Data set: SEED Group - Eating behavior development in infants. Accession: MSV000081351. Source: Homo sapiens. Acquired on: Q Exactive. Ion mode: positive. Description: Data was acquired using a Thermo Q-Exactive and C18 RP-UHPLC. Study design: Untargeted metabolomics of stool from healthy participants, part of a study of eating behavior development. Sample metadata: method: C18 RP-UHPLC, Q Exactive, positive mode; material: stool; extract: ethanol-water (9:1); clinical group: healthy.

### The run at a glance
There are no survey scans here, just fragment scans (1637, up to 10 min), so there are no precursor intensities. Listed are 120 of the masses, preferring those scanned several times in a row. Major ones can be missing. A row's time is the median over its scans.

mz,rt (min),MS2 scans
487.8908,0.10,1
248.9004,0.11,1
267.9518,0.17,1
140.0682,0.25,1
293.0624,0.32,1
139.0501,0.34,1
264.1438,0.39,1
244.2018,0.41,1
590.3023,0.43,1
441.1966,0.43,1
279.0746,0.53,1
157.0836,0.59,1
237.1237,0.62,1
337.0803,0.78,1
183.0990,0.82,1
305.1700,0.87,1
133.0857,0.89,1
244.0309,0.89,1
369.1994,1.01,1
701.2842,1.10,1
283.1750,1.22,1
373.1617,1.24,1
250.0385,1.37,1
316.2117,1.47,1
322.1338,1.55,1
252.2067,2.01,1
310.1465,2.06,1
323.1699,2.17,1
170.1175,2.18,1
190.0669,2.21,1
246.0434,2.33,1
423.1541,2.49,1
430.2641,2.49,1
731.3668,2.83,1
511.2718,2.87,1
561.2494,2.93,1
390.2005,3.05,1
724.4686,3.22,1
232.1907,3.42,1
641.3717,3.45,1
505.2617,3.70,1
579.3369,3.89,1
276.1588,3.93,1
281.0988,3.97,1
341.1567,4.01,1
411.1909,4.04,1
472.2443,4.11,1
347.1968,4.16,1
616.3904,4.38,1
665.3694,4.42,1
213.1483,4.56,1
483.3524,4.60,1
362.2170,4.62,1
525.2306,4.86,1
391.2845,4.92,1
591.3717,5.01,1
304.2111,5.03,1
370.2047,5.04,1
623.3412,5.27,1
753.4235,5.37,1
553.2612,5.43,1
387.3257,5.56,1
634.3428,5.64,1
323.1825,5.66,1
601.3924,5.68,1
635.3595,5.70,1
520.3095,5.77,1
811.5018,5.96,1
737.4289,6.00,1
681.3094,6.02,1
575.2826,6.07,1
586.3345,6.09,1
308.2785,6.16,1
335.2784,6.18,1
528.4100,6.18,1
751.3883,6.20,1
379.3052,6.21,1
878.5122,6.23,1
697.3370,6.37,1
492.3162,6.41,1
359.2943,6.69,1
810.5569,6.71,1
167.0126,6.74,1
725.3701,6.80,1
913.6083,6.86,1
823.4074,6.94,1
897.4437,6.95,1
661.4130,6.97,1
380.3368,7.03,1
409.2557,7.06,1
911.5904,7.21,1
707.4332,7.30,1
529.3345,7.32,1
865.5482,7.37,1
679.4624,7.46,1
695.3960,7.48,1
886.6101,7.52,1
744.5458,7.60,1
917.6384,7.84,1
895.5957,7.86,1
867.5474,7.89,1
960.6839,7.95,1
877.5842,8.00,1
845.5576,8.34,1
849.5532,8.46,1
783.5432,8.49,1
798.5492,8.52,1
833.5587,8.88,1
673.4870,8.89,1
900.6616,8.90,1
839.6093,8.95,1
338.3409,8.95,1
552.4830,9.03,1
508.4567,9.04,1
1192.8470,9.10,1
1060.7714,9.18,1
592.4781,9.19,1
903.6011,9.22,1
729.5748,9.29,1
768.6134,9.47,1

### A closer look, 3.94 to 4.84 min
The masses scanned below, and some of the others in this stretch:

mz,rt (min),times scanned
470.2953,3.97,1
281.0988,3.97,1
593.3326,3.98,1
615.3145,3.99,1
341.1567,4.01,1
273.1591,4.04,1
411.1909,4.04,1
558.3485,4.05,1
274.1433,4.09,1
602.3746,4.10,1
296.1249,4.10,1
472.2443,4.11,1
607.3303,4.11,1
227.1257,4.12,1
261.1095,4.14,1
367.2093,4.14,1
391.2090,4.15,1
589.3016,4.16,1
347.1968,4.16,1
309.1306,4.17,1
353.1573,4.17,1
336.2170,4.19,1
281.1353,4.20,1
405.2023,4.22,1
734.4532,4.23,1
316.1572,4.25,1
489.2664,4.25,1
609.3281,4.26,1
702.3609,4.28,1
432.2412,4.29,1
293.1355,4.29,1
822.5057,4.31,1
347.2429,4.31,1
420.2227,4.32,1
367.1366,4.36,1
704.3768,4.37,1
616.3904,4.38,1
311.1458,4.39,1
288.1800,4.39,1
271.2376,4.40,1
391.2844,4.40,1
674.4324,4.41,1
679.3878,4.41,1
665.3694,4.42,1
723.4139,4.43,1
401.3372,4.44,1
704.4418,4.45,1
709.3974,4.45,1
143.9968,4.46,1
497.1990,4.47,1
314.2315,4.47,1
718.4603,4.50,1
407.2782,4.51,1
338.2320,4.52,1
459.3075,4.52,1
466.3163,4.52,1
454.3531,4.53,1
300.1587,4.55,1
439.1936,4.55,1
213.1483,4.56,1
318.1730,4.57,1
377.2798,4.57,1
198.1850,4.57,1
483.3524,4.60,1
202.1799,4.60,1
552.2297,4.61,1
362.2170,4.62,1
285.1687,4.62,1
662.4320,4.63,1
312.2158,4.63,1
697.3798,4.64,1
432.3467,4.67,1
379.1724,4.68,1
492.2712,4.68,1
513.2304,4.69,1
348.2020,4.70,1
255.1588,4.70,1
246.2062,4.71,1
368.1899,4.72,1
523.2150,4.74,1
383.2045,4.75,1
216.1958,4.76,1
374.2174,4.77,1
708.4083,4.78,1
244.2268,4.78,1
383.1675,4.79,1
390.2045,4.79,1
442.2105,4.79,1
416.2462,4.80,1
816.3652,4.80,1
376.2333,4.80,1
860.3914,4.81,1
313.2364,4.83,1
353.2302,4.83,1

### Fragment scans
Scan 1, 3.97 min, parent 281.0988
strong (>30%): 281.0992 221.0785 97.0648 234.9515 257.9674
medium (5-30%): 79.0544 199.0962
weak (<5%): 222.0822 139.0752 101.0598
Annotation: C12H18NaO6+; most likely C12H18O6 as [M+Na]+. No structure assigned. (p = 0.79).
Annotated peaks:
- m/z 281.0992 C12H18NaO6+ precursor
- m/z 221.0785 C10H14NaO4+ (C2H4O2 lost)
- m/z 199.0962 C10H15O4+ (C2H3NaO2 lost)
- m/z 139.0752 C8H11O2+
- m/z 101.0598 C5H9O2+
- m/z 97.0648 C6H9O+
- m/z 79.0544 C6H7+
Chance of each structure for C12H18O6 [M+Na]+:
- (2,3-diacetyloxycyclohexyl) acetate, CC(=O)OC1CCCC(OC(C)=O)C1OC(C)=O, p=6%
- [(2R,3S)-2,3-diacetyloxyhex-5-enyl] acetate, C=CCC(OC(C)=O)C(COC(C)=O)OC(C)=O, p=4%
- none of these, p=90%

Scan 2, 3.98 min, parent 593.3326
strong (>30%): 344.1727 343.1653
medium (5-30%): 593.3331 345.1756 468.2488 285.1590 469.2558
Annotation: C33H45N4O6+; most likely C33H44N4O6 as [M+H]+. No structure assigned. (p = 0.74). Class: Tetrapyrroles and derivatives.
Annotated peaks:
- m/z 593.3331 C33H45N4O6+ precursor
- m/z 468.2488 C26H34N3O5+
- m/z 344.1727 C19H24N2O4+•
- m/z 343.1653 C19H23N2O4+
- m/z 285.1590 C17H21N2O2+
Chance of each structure for C33H44N4O6 [M+H]+:
- CCC1=C(C)C(Cc2[nH]c(C=C3N=C(CC4NC(=O)C(C)C4CC)C(C)=C3CCC(=O)O)c(CCC(=O)O)c2C)NC1=O (in silico), p=16%
- none of these, p=84%

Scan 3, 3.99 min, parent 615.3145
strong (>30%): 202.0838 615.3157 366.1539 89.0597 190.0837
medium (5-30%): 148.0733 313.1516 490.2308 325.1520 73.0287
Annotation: Comes out with scan 2, and together they fit one molecule, C33H44N4O6, as [M+H]+ there and [M+Na]+ here. [M+Na]+ of C33H44N4O6; best candidate, uncertain: Urobilinogen, CCC1=C(C)C(Cc2[nH]c(Cc3[nH]c(CC4NC(=O)C(C)=C4CC)c(C)c3CCC(=O)O)c(CCC(=O)O)c2C)NC1=O. (p = 0.62). Class: Tetrapyrroles and derivatives.
Annotated peaks:
- m/z 615.3157 C33H44N4NaO6+ precursor
- m/z 490.2308 C26H33N3NaO5+
- m/z 202.0838 C10H13NNaO2+
- m/z 190.0837 C9H13NNaO2+
- m/z 148.0733 C7H11NNaO+
- m/z 73.0287 C3H5O2+
Chance of each structure for C33H44N4O6 [M+Na]+:
- Urobilinogen, CCC1=C(C)C(Cc2[nH]c(Cc3[nH]c(CC4NC(=O)C(C)=C4CC)c(C)c3CCC(=O)O)c(CCC(=O)O)c2C)NC1=O, p=62%
- CCC1=C(C)C(Cc2[nH]c(Cc3[nH]c(CC4NC(=O)C(CC)=C4C)c(C)c3CCC(=O)O)c(CCC(=O)O)c2C)NC1=O, p=4%
- none of these, p=34%

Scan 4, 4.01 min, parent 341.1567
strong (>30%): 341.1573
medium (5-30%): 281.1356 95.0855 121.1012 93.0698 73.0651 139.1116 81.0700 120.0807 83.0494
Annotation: Neutral losses: C2H4O2 to 281.1356. Small ions: 139.1116 C9H15O+, 121.1012 C9H13+, 120.0807 C8H10N+, 95.0855 C7H11+, 93.0698 C7H9+, 83.0494 C5H7O+, 81.0700 C6H9+, 73.0651 C4H9O+. Often a marker: 120.0807 (phenylalanine immonium); isomers are possible.

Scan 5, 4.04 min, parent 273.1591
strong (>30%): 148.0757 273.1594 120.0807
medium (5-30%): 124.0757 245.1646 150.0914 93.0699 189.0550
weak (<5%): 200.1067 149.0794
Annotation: Neutral losses: CO to 245.1646. Small ions: 150.0914 C9H12NO+, 124.0757 C7H10NO+, 120.0807 C8H10N+, 93.0699 C7H9+. Often a marker: 120.0807 (phenylalanine immonium); isomers are possible. Formula candidates: C16H21N2O2+, score 0.45.

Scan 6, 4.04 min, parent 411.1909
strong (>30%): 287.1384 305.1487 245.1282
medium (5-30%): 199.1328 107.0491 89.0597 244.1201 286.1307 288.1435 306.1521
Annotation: Ion formula probably C23H27N2O5+. A better scan would help confirm this. (p = 0.59).
Annotated peaks:
- m/z 305.1487 C16H21N2O4+
- m/z 287.1384 C16H19N2O3+
- m/z 245.1282 C14H17N2O2+
- m/z 199.1328 C11H19O3+
- m/z 107.0491 C7H7O+

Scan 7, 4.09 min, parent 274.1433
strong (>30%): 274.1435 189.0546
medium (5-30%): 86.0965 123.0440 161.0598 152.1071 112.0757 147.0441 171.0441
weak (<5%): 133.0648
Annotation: [M+H]+ of C16H19NO3; best candidate, uncertain: O=C(C=CC=Cc1ccc(O)c(O)c1)N1CCCCC1. (p = 0.66). Class: Piperidines.
Annotated peaks:
- m/z 274.1435 C16H20NO3+ precursor
- m/z 189.0546 C11H9O3+ (C5H11N lost)
- m/z 171.0441 C11H7O2+
- m/z 161.0598 C10H9O2+
- m/z 152.1071 C9H14NO+
- m/z 147.0441 C9H7O2+
- m/z 133.0648 C9H9O+
- m/z 123.0440 C7H7O2+
- m/z 112.0757 C6H10NO+
- m/z 86.0965 C5H12N+
Chance of each structure for C16H19NO3 [M+H]+:
- O=C(C=CC=Cc1ccc(O)c(O)c1)N1CCCCC1, p=66%
- none of these, p=34%

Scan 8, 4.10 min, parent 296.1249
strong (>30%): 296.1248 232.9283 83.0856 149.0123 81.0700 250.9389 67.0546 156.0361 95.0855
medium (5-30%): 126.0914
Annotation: Elutes with scan 7, and the two masses fit one molecule, C16H19NO3, as [M+H]+ there and [M+Na]+ here. That would make the ion C16H19NNaO3+.
Annotated peaks:
- m/z 296.1248 C16H19NNaO3+ precursor
- m/z 126.0914 C7H12NO+
- m/z 95.0855 C7H11+
- m/z 83.0856 C6H11+
- m/z 81.0700 C6H9+
- m/z 67.0546 C5H7+

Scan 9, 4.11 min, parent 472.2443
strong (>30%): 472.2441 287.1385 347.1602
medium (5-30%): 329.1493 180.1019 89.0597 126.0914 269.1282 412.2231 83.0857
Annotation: C25H34N3O6+; most likely C25H33N3O6 as [M+H]+. No structure assigned. (p = 0.90). Class: Tetrapyrroles and derivatives.
Annotated peaks:
- m/z 472.2441 C25H34N3O6+ precursor
- m/z 412.2231 C23H30N3O4+ (C2H4O2 lost)
- m/z 347.1602 C18H23N2O5+
- m/z 329.1493 C18H21N2O4+
- m/z 287.1385 C16H19N2O3+
- m/z 269.1282 C16H17N2O2+
- m/z 180.1019 C10H14NO2+
- m/z 126.0914 C7H12NO+
- m/z 83.0857 C6H11+

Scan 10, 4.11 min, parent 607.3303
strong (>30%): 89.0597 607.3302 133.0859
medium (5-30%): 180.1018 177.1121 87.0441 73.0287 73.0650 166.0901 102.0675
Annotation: Ion formula probably C29H51O13+. A better scan would help confirm this. (p = 0.84).
Annotated peaks:
- m/z 607.3302 C29H51O13+ precursor
- m/z 177.1121 C8H17O4+
- m/z 89.0597 C4H9O2+
- m/z 87.0441 C4H7O2+
- m/z 73.0650 C4H9O+
- m/z 73.0287 C3H5O2+
Chance of each structure for C29H50O13 [M+H]+:
- O=Cc1ccc(OCCOCCOCCOCCOCCOCCOCCOCCOCCOCCOCCO)cc1, p=15%
- none of these, p=85%

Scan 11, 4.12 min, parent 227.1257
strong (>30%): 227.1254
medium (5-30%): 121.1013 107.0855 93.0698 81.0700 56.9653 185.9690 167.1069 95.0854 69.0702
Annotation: Ion formula probably C10H20NaO4+. This ion alone may not settle the call. (p = 0.80).
Annotated peaks:
- m/z 227.1254 C10H20NaO4+ precursor
- m/z 167.1069 C10H15O2+
- m/z 121.1013 C9H13+
- m/z 107.0855 C8H11+
- m/z 95.0854 C7H11+
- m/z 93.0698 C7H9+
- m/z 81.0700 C6H9+
- m/z 69.0702 C5H9+

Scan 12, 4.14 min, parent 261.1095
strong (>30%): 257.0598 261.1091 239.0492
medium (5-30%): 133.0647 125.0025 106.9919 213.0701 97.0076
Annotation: Ion formula probably C13H18NaO4+. This ion alone may not settle the call. Much of the strong signal is not assigned to this ion.

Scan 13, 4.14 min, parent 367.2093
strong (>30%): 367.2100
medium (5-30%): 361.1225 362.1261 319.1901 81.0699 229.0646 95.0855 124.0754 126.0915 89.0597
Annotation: Small ions: 126.0915 C7H12NO+, 95.0855 C7H11+, 89.0597 C4H9O2+, 81.0699 C6H9+. Often a marker: 89.0597 (polyethylene glycol unit); isomers are possible.

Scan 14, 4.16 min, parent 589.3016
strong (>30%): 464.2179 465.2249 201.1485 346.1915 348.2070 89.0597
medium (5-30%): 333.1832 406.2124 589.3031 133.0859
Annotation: C33H41N4O6+; most likely C33H40N4O6 as [M+H]+. No structure assigned. (p = 0.73). Class: Tetrapyrroles and derivatives.
Annotated peaks:
- m/z 589.3031 C33H41N4O6+ precursor
- m/z 465.2249 C26H31N3O5+•
- m/z 464.2179 C26H30N3O5+
- m/z 406.2124 C24H28N3O3+
- m/z 348.2070 C22H26N3O+
- m/z 346.1915 C22H24N3O+
- m/z 333.1832 C21H23N3O+•
- m/z 201.1485 C11H21O3+
Chance of each structure for C33H40N4O6 [M+H]+:
- CC=C1C(=CC2=NC(=Cc3[nH]c(CC4NC(=O)C(CC)=C4C)c(C)c3CCC(=O)O)C(CCC(=O)O)=C2C)NC(=O)C1C (in silico), p=10%
- none of these, p=90%

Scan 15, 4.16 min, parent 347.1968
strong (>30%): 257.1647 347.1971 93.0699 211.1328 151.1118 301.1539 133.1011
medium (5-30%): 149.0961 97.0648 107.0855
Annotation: Ion formula probably C19H27N2O4+. A better scan would help confirm this. (p = 0.76).
Annotated peaks:
- m/z 347.1971 C19H27N2O4+ precursor
- m/z 301.1539 C17H21N2O3+ (C2H6O lost)
- m/z 257.1647 C16H21N2O+ (C3H6O3 lost)
- m/z 211.1328 C12H19O3+
- m/z 151.1118 C10H15O+
- m/z 149.0961 C10H13O+
- m/z 107.0855 C8H11+
- m/z 97.0648 C6H9O+
- m/z 93.0699 C7H9+

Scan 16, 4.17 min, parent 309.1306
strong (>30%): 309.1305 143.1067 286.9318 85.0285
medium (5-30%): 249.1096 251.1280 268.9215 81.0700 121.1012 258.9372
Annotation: C14H22NaO6+; most likely C14H22O6 as [M+Na]+. No structure assigned. A better scan would help confirm this. (p = 0.73).
Annotated peaks:
- m/z 309.1305 C14H22NaO6+ precursor
- m/z 251.1280 C14H19O4+
- m/z 249.1096 C12H18NaO4+ (C2H4O2 lost)
- m/z 143.1067 C8H15O2+
- m/z 121.1012 C9H13+
- m/z 85.0285 C4H5O2+
- m/z 81.0700 C6H9+

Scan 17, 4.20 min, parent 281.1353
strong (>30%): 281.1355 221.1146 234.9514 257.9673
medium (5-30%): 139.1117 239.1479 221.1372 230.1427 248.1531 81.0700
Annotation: Likely metal adduct ion. (p = 0.56)

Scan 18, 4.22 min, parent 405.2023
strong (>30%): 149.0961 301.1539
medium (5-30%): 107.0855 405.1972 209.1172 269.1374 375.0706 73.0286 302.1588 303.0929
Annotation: Ion formula probably C21H29N2O6+. (p = 0.57).
Annotated peaks:
- m/z 405.1972 C21H29N2O6+ precursor
- m/z 301.1539 C17H21N2O3+
- m/z 269.1374 C14H21O5+
- m/z 209.1172 C12H17O3+
- m/z 149.0961 C10H13O+
- m/z 107.0855 C8H11+
- m/z 73.0286 C3H5O2+

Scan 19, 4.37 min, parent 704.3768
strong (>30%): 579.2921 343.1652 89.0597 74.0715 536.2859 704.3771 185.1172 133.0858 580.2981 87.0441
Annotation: Small ions: 89.0597 C4H9O2+, 87.0441 C4H7O2+, 74.0715 C2H8N3+. Often a marker: 89.0597 (polyethylene glycol unit); isomers are possible.

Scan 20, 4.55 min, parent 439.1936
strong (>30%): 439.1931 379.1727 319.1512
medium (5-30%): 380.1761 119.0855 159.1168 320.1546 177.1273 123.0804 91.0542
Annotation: C20H32NaO9+; most likely C20H32O9 as [M+Na]+. No structure assigned. (p = 0.99). Class: Carboxylic acids and derivatives.
Annotated peaks:
- m/z 439.1931 C20H32NaO9+ precursor
- m/z 379.1727 C18H28NaO7+ (C2H4O2 lost)
- m/z 319.1512 C16H24NaO5+
- m/z 177.1273 C12H17O+
- m/z 159.1168 C12H15+
- m/z 123.0804 C8H11O+
- m/z 119.0855 C9H11+
- m/z 91.0542 C7H7+

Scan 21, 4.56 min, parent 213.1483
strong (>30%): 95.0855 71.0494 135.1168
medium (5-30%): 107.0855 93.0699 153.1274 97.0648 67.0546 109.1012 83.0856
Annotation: Composition C12H21O3+; not identified further. (p = 1.00).
Annotated peaks:
- m/z 153.1274 C10H17O+ (C2H4O2 lost)
- m/z 135.1168 C10H15+ (C2H6O3 lost)
- m/z 109.1012 C8H13+
- m/z 107.0855 C8H11+
- m/z 97.0648 C6H9O+
- m/z 95.0855 C7H11+
- m/z 93.0699 C7H9+
- m/z 83.0856 C6H11+
- m/z 71.0494 C4H7O+
- m/z 67.0546 C5H7+

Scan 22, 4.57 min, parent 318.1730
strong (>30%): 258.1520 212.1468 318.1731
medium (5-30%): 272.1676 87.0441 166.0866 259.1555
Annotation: C15H28NO4S+; most likely C15H27NO4S as [M+H]+. No structure assigned. (p = 0.79). Class: Carboxylic acids and derivatives.
Annotated peaks:
- m/z 318.1731 C15H28NO4S+ precursor
- m/z 272.1676 C14H26NO2S+ (CH2O2 lost)
- m/z 258.1520 C13H24NO2S+ (C2H4O2 lost)
- m/z 212.1468 C12H22NS+
- m/z 166.0866 C9H12NO2+
- m/z 87.0441 C4H7O2+

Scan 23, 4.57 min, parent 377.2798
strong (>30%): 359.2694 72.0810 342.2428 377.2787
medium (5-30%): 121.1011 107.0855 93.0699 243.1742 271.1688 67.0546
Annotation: C22H37N2O3+; most likely C22H36N2O3 as [M+H]+. No structure assigned. (p = 0.95).
Annotated peaks:
- m/z 377.2787 C22H37N2O3+ precursor
- m/z 359.2694 C22H35N2O2+ (H2O lost)
- m/z 342.2428 C22H32NO2+ (H2O + NH3 lost)
- m/z 243.1742 C17H23O+
- m/z 121.1011 C9H13+
- m/z 107.0855 C8H11+
- m/z 93.0699 C7H9+
- m/z 72.0810 C4H10N+
- m/z 67.0546 C5H7+

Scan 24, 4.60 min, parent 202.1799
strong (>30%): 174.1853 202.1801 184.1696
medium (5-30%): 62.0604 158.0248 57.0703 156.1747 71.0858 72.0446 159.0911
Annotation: C11H24NO2+; most likely C11H23NO2 as [M+H]+. No structure assigned. (p = 0.98). Class: Carboxylic acids and derivatives.
Annotated peaks:
- m/z 202.1801 C11H24NO2+ precursor
- m/z 184.1696 C11H22NO+ (H2O lost)
- m/z 174.1853 C10H24NO+ (CO lost)
- m/z 156.1747 C10H22N+ (CH2O2 lost)
- m/z 72.0446 C3H6NO+
- m/z 71.0858 C5H11+
- m/z 62.0604 C2H8NO+
- m/z 57.0703 C4H9+
Chance of each structure for C11H23NO2 [M+H]+:
- CCCCCCCCN(C=O)CCO (in silico), p=19%
- none of these, p=81%

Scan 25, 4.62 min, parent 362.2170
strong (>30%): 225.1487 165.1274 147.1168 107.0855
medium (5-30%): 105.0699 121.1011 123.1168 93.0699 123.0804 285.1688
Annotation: C17H32NO7+; most likely C17H28O7 as [M+NH4]+. No structure assigned. (p = 0.99). Class: Carboxylic acids and derivatives.
Annotated peaks:
- m/z 285.1688 C15H25O5+ (C2H7NO2 lost)
- m/z 225.1487 C13H21O3+
- m/z 165.1274 C11H17O+
- m/z 147.1168 C11H15+
- m/z 123.1168 C9H15+
- m/z 123.0804 C8H11O+
- m/z 121.1011 C9H13+
- m/z 107.0855 C8H11+
- m/z 105.0699 C8H9+
- m/z 93.0699 C7H9+

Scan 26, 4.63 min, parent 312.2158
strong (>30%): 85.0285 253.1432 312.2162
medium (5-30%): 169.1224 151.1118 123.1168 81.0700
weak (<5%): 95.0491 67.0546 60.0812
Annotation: CAR 10:2, C17H29NO4, [M+H]+; acylcarnitine by its class-specific fragments. The chain is known only by its carbons and double bonds.
Annotated peaks:
- m/z 312.2162 C17H30NO4+ precursor
- m/z 253.1432 C14H21O4+ (C3H9N lost)
- m/z 169.1224 C10H17O2+
- m/z 151.1118 C10H15O+
- m/z 123.1168 C9H15+
- m/z 95.0491 C6H7O+
- m/z 85.0285 C4H5O2+
- m/z 81.0700 C6H9+
- m/z 67.0546 C5H7+
- m/z 60.0812 C3H10N+

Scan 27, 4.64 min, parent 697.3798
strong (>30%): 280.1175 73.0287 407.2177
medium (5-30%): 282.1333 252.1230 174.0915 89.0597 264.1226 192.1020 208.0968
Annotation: Small ions: 89.0597 C4H9O2+, 73.0287 C3H5O2+. Often a marker: 89.0597 (polyethylene glycol unit); isomers are possible.

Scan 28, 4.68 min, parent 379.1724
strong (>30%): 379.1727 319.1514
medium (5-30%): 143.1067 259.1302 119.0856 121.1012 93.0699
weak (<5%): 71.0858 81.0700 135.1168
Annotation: C18H28NaO7+; most likely C18H28O7 as [M+Na]+. No structure assigned. (p = 0.95).
Annotated peaks:
- m/z 379.1727 C18H28NaO7+ precursor
- m/z 319.1514 C16H24NaO5+ (C2H4O2 lost)
- m/z 259.1302 C14H20NaO3+
- m/z 143.1067 C8H15O2+
- m/z 135.1168 C10H15+
- m/z 121.1012 C9H13+
- m/z 119.0856 C9H11+
- m/z 93.0699 C7H9+
- m/z 81.0700 C6H9+
- m/z 71.0858 C5H11+

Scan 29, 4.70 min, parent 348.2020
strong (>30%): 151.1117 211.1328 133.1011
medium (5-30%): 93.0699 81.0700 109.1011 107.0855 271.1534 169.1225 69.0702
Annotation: C16H30NO7+; most likely C16H26O7 as [M+NH4]+. No structure assigned. (p = 0.96).
Annotated peaks:
- m/z 271.1534 C14H23O5+ (C2H7NO2 lost)
- m/z 211.1328 C12H19O3+
- m/z 169.1225 C10H17O2+
- m/z 151.1117 C10H15O+
- m/z 109.1011 C8H13+
- m/z 107.0855 C8H11+
- m/z 93.0699 C7H9+
- m/z 81.0700 C6H9+
- m/z 69.0702 C5H9+

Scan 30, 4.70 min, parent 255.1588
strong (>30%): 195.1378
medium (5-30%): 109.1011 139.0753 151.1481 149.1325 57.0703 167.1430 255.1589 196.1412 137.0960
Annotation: Composition C14H23O4+; not identified further. (p = 0.99).
Annotated peaks:
- m/z 255.1589 C14H23O4+ precursor
- m/z 195.1378 C12H19O2+ (C2H4O2 lost)
- m/z 167.1430 C11H19O+ (C3H4O3 lost)
- m/z 151.1481 C11H19+
- m/z 149.1325 C11H17+
- m/z 139.0753 C8H11O2+
- m/z 137.0960 C9H13O+
- m/z 109.1011 C8H13+
- m/z 57.0703 C4H9+

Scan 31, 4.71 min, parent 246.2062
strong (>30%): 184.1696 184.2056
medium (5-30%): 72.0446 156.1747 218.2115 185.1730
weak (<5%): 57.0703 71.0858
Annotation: C13H28NO3+; most likely C13H27NO3 as [M+H]+. No structure assigned. (p = 0.98).
Annotated peaks:
- m/z 218.2115 C12H28NO2+ (CO lost)
- m/z 184.2056 C12H26N+ (CH2O3 lost)
- m/z 184.1696 C11H22NO+ (C2H6O2 lost)
- m/z 156.1747 C10H22N+ (C3H6O3 lost)
- m/z 72.0446 C3H6NO+
- m/z 71.0858 C5H11+
- m/z 57.0703 C4H9+
Chance of each structure for C13H27NO3 [M+H]+:
- CCCCCCCCN(C=O)CCOCCO (in silico), p=14%
- N-[2-(2-hydroxyethoxy)ethyl]nonanamide, CCCCCCCCC(=O)NCCOCCO, p=8%
- none of these, p=78%

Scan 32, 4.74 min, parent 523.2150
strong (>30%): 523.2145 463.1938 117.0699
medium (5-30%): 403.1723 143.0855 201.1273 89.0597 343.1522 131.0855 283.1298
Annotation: C24H36NaO11+; most likely C24H36O11 as [M+Na]+. No structure assigned. (p = 0.96).
Annotated peaks:
- m/z 523.2145 C24H36NaO11+ precursor
- m/z 463.1938 C22H32NaO9+ (C2H4O2 lost)
- m/z 403.1723 C20H28NaO7+
- m/z 343.1522 C18H24NaO5+
- m/z 283.1298 C16H20NaO3+
- m/z 201.1273 C14H17O+
- m/z 143.0855 C11H11+
- m/z 131.0855 C10H11+
- m/z 117.0699 C9H9+
- m/z 89.0597 C4H9O2+

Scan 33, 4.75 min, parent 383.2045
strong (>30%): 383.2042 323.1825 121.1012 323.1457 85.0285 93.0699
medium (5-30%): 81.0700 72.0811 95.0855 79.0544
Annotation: C18H32NaO7+; most likely C18H32O7 as [M+Na]+. No structure assigned. (p = 0.96).
Annotated peaks:
- m/z 383.2042 C18H32NaO7+ precursor
- m/z 323.1825 C16H28NaO5+ (C2H4O2 lost)
- m/z 323.1457 C15H24NaO6+ (C3H8O lost)
- m/z 121.1012 C9H13+
- m/z 95.0855 C7H11+
- m/z 93.0699 C7H9+
- m/z 85.0285 C4H5O2+
- m/z 81.0700 C6H9+
- m/z 79.0544 C6H7+

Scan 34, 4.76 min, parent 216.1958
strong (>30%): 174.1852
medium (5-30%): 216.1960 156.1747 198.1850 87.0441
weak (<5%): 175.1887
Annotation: Composition C12H26NO2+; not identified further. (p = 1.00). Class: Carboxylic acids and derivatives.
Annotated peaks:
- m/z 216.1960 C12H26NO2+ precursor
- m/z 198.1850 C12H24NO+ (H2O lost)
- m/z 174.1852 C10H24NO+ (C2H2O lost)
- m/z 156.1747 C10H22N+ (C2H4O2 lost)
- m/z 87.0441 C4H7O2+

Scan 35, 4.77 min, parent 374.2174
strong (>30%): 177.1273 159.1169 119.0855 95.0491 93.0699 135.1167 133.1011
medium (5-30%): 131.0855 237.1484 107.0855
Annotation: C18H32NO7+; most likely C18H28O7 as [M+NH4]+. No structure assigned. (p = 0.99).
Annotated peaks:
- m/z 237.1484 C14H21O3+
- m/z 177.1273 C12H17O+
- m/z 159.1169 C12H15+
- m/z 135.1167 C10H15+
- m/z 131.0855 C10H11+
- m/z 119.0855 C9H11+
- m/z 107.0855 C8H11+
- m/z 95.0491 C6H7O+
- m/z 93.0699 C7H9+

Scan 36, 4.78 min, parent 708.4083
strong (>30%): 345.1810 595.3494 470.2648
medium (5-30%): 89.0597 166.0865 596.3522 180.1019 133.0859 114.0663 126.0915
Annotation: Small ions: 166.0865 C9H12NO2+, 126.0915 C7H12NO+, 114.0663 C4H8N3O+, 89.0597 C4H9O2+. Often a marker: 89.0597 (polyethylene glycol unit); isomers are possible.

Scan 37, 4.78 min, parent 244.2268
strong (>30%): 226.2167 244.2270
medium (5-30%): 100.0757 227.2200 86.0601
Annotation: C14H30NO2+; most likely C14H29NO2 as [M+H]+. No structure assigned. (p = 0.95).
Annotated peaks:
- m/z 244.2270 C14H30NO2+ precursor
- m/z 226.2167 C14H28NO+ (H2O lost)
- m/z 100.0757 C5H10NO+
- m/z 86.0601 C4H8NO+

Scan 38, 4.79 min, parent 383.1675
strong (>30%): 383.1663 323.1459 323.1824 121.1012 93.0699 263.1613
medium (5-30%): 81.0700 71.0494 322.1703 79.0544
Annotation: C17H28NaO8+; most likely C17H28O8 as [M+Na]+. No structure assigned. (p = 0.97). Class: Carboxylic acids and derivatives.
Annotated peaks:
- m/z 383.1663 C17H28NaO8+ precursor
- m/z 323.1459 C15H24NaO6+ (C2H4O2 lost)
- m/z 263.1613 C14H24NaO3+
- m/z 121.1012 C9H13+
- m/z 93.0699 C7H9+
- m/z 81.0700 C6H9+
- m/z 79.0544 C6H7+
- m/z 71.0494 C4H7O+
Chance of each structure for C17H28O8 [M+Na]+:
- 4,6,8-triacetyloxynonan-2-yl acetate, CC(=O)OC(C)CC(CC(CC(C)OC(C)=O)OC(C)=O)OC(C)=O, p=6%
- [(2R,3R,4R,5S)-3,4,5-triacetyloxynonan-2-yl] acetate, CCCCC(OC(C)=O)C(OC(C)=O)C(OC(C)=O)C(C)OC(C)=O, p=4%
- none of these, p=90%

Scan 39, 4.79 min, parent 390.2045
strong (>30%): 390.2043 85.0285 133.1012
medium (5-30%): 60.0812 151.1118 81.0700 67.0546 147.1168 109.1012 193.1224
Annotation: Small ions: 151.1118 C10H15O+, 147.1168 C11H15+, 109.1012 C8H13+, 85.0285 C4H5O2+, 81.0700 C6H9+, 67.0546 C5H7+, 60.0812 C3H10N+. Often a marker: 85.0285 (the acylcarnitine marker); isomers are possible. Formula candidates: C25H28NO3+, score 0.10.

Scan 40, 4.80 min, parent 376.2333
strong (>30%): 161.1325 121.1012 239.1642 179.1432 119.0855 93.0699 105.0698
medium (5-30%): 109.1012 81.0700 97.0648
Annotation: Composition C18H34NO7+; not identified further. (p = 1.00).
Annotated peaks:
- m/z 239.1642 C14H23O3+
- m/z 179.1432 C12H19O+
- m/z 161.1325 C12H17+
- m/z 121.1012 C9H13+
- m/z 119.0855 C9H11+
- m/z 109.1012 C8H13+
- m/z 105.0698 C8H9+
- m/z 97.0648 C6H9O+
- m/z 93.0699 C7H9+
- m/z 81.0700 C6H9+

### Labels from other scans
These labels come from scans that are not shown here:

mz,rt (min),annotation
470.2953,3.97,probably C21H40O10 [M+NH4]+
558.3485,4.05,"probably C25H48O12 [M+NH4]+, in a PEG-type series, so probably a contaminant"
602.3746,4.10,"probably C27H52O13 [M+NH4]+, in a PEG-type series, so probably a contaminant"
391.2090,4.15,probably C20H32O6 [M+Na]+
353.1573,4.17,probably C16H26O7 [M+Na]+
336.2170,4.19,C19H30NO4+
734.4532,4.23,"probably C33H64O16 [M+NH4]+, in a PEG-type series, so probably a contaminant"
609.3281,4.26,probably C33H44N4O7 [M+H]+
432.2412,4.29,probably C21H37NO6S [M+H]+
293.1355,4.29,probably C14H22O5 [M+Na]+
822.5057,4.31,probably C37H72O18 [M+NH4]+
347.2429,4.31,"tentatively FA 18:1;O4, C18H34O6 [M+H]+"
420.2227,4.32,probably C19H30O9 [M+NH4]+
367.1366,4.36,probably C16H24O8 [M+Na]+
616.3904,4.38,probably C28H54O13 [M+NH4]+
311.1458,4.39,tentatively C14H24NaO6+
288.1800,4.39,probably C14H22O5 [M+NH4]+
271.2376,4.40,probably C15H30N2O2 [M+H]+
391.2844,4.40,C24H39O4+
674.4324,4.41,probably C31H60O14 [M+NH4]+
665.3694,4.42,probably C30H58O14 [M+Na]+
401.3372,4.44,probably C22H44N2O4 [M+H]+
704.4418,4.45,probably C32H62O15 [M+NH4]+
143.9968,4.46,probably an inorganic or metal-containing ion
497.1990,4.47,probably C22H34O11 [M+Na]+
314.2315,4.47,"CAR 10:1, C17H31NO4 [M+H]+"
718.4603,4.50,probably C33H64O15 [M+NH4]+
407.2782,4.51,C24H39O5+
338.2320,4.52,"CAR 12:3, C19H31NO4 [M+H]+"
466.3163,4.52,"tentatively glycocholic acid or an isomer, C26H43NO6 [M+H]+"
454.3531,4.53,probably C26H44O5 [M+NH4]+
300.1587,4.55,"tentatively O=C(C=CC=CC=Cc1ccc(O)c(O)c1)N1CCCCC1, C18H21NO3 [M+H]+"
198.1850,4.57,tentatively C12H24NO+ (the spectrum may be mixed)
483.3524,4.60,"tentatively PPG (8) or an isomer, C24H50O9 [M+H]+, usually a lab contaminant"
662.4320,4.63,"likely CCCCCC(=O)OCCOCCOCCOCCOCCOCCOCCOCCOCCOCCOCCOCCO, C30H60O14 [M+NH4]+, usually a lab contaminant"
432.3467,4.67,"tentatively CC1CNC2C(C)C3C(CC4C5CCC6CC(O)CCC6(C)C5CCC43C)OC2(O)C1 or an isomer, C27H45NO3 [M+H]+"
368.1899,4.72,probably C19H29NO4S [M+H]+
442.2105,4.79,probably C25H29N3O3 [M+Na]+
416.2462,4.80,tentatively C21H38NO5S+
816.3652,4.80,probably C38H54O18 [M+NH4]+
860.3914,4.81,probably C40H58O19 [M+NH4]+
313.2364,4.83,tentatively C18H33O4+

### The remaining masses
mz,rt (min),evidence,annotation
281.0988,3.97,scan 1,probably C12H18O6 [M+Na]+
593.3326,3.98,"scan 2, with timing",probably [M+H]+ of the molecule that gives 615.3145 (tentatively Urobilinogen)
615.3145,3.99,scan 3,"tentatively Urobilinogen, C33H44N4O6 [M+Na]+"
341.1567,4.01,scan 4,unknown
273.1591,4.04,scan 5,unknown
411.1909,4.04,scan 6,tentatively C23H27N2O5+
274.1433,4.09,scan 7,"tentatively O=C(C=CC=Cc1ccc(O)c(O)c1)N1CCCCC1, C16H19NO3 [M+H]+"
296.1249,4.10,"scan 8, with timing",probably [M+Na]+ of the molecule that gives 274.1433 (tentatively O=C(C=CC=Cc1ccc(O)c(O)c1)N1CCCCC1)
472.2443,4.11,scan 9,probably C25H33N3O6 [M+H]+
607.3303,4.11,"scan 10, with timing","tentatively C29H51O13+, though it may just be [M+Na]+ of the molecule that gives 602.3746 (C27H52O13)"
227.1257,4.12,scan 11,tentatively C10H20NaO4+
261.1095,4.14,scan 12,tentatively C13H18NaO4+ (the spectrum may be mixed)
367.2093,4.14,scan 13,unknown
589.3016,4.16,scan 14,probably C33H40N4O6 [M+H]+
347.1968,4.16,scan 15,tentatively C19H27N2O4+
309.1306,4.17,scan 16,probably C14H22O6 [M+Na]+
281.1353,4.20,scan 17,probably a metal adduct ion
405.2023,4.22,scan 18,tentatively C21H29N2O6+
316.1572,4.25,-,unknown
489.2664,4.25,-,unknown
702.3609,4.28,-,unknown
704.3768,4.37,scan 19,unknown
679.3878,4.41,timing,probably [M+Na]+ of the molecule that gives 674.4324 (C31H60O14)
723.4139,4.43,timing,probably [M+Na]+ of the molecule that gives 718.4603 (C33H64O15)
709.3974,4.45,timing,probably [M+Na]+ of the molecule that gives 704.4418 (C32H62O15)
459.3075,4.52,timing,probably [M+Na]+ of the molecule that gives 454.3531 (C26H44O5)
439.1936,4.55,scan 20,probably C20H32O9 [M+Na]+
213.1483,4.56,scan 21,C12H21O3+
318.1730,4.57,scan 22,probably C15H27NO4S [M+H]+
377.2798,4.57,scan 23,probably C22H36N2O3 [M+H]+
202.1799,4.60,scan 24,probably C11H23NO2 [M+H]+
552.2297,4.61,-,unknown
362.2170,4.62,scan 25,probably C17H28O7 [M+NH4]+
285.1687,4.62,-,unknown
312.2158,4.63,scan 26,"CAR 10:2, C17H29NO4 [M+H]+"
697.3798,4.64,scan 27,unknown
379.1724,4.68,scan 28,probably C18H28O7 [M+Na]+
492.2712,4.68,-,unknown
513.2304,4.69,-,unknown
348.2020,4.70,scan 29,probably C16H26O7 [M+NH4]+
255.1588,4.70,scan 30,C14H23O4+
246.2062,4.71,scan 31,probably C13H27NO3 [M+H]+
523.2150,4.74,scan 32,probably C24H36O11 [M+Na]+
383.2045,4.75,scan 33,probably C18H32O7 [M+Na]+
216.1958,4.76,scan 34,C12H26NO2+
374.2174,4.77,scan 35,probably C18H28O7 [M+NH4]+
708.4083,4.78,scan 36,unknown
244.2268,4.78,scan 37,probably C14H29NO2 [M+H]+
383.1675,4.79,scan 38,probably C17H28O8 [M+Na]+
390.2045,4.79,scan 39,unknown
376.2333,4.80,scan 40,C18H34NO7+
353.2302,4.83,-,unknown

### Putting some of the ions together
- At 3.99 min, 2 masses probably come from one molecule, tentatively Urobilinogen (C33H44N4O6): 615.3145 [M+Na]+ and 593.3326 [M+H]+.
- At 4.09 min, 2 masses probably come from one molecule, tentatively O=C(C=CC=Cc1ccc(O)c(O)c1)N1CCCCC1 (C16H19NO3): 274.1433 [M+H]+ and 296.1249 [M+Na]+.
- At 4.41 min, 2 masses probably come from one molecule, C31H60O14: 674.4324 [M+NH4]+ and 679.3878 [M+Na]+.
- At 4.45 min, 2 masses probably come from one molecule, C32H62O15: 704.4418 [M+NH4]+ and 709.3974 [M+Na]+.
- At 4.50 min, 2 masses probably come from one molecule, C33H64O15: 718.4603 [M+NH4]+ and 723.4139 [M+Na]+.
- At 4.53 min, 2 masses probably come from one molecule, C26H44O5: 454.3531 [M+NH4]+ and 459.3075 [M+Na]+.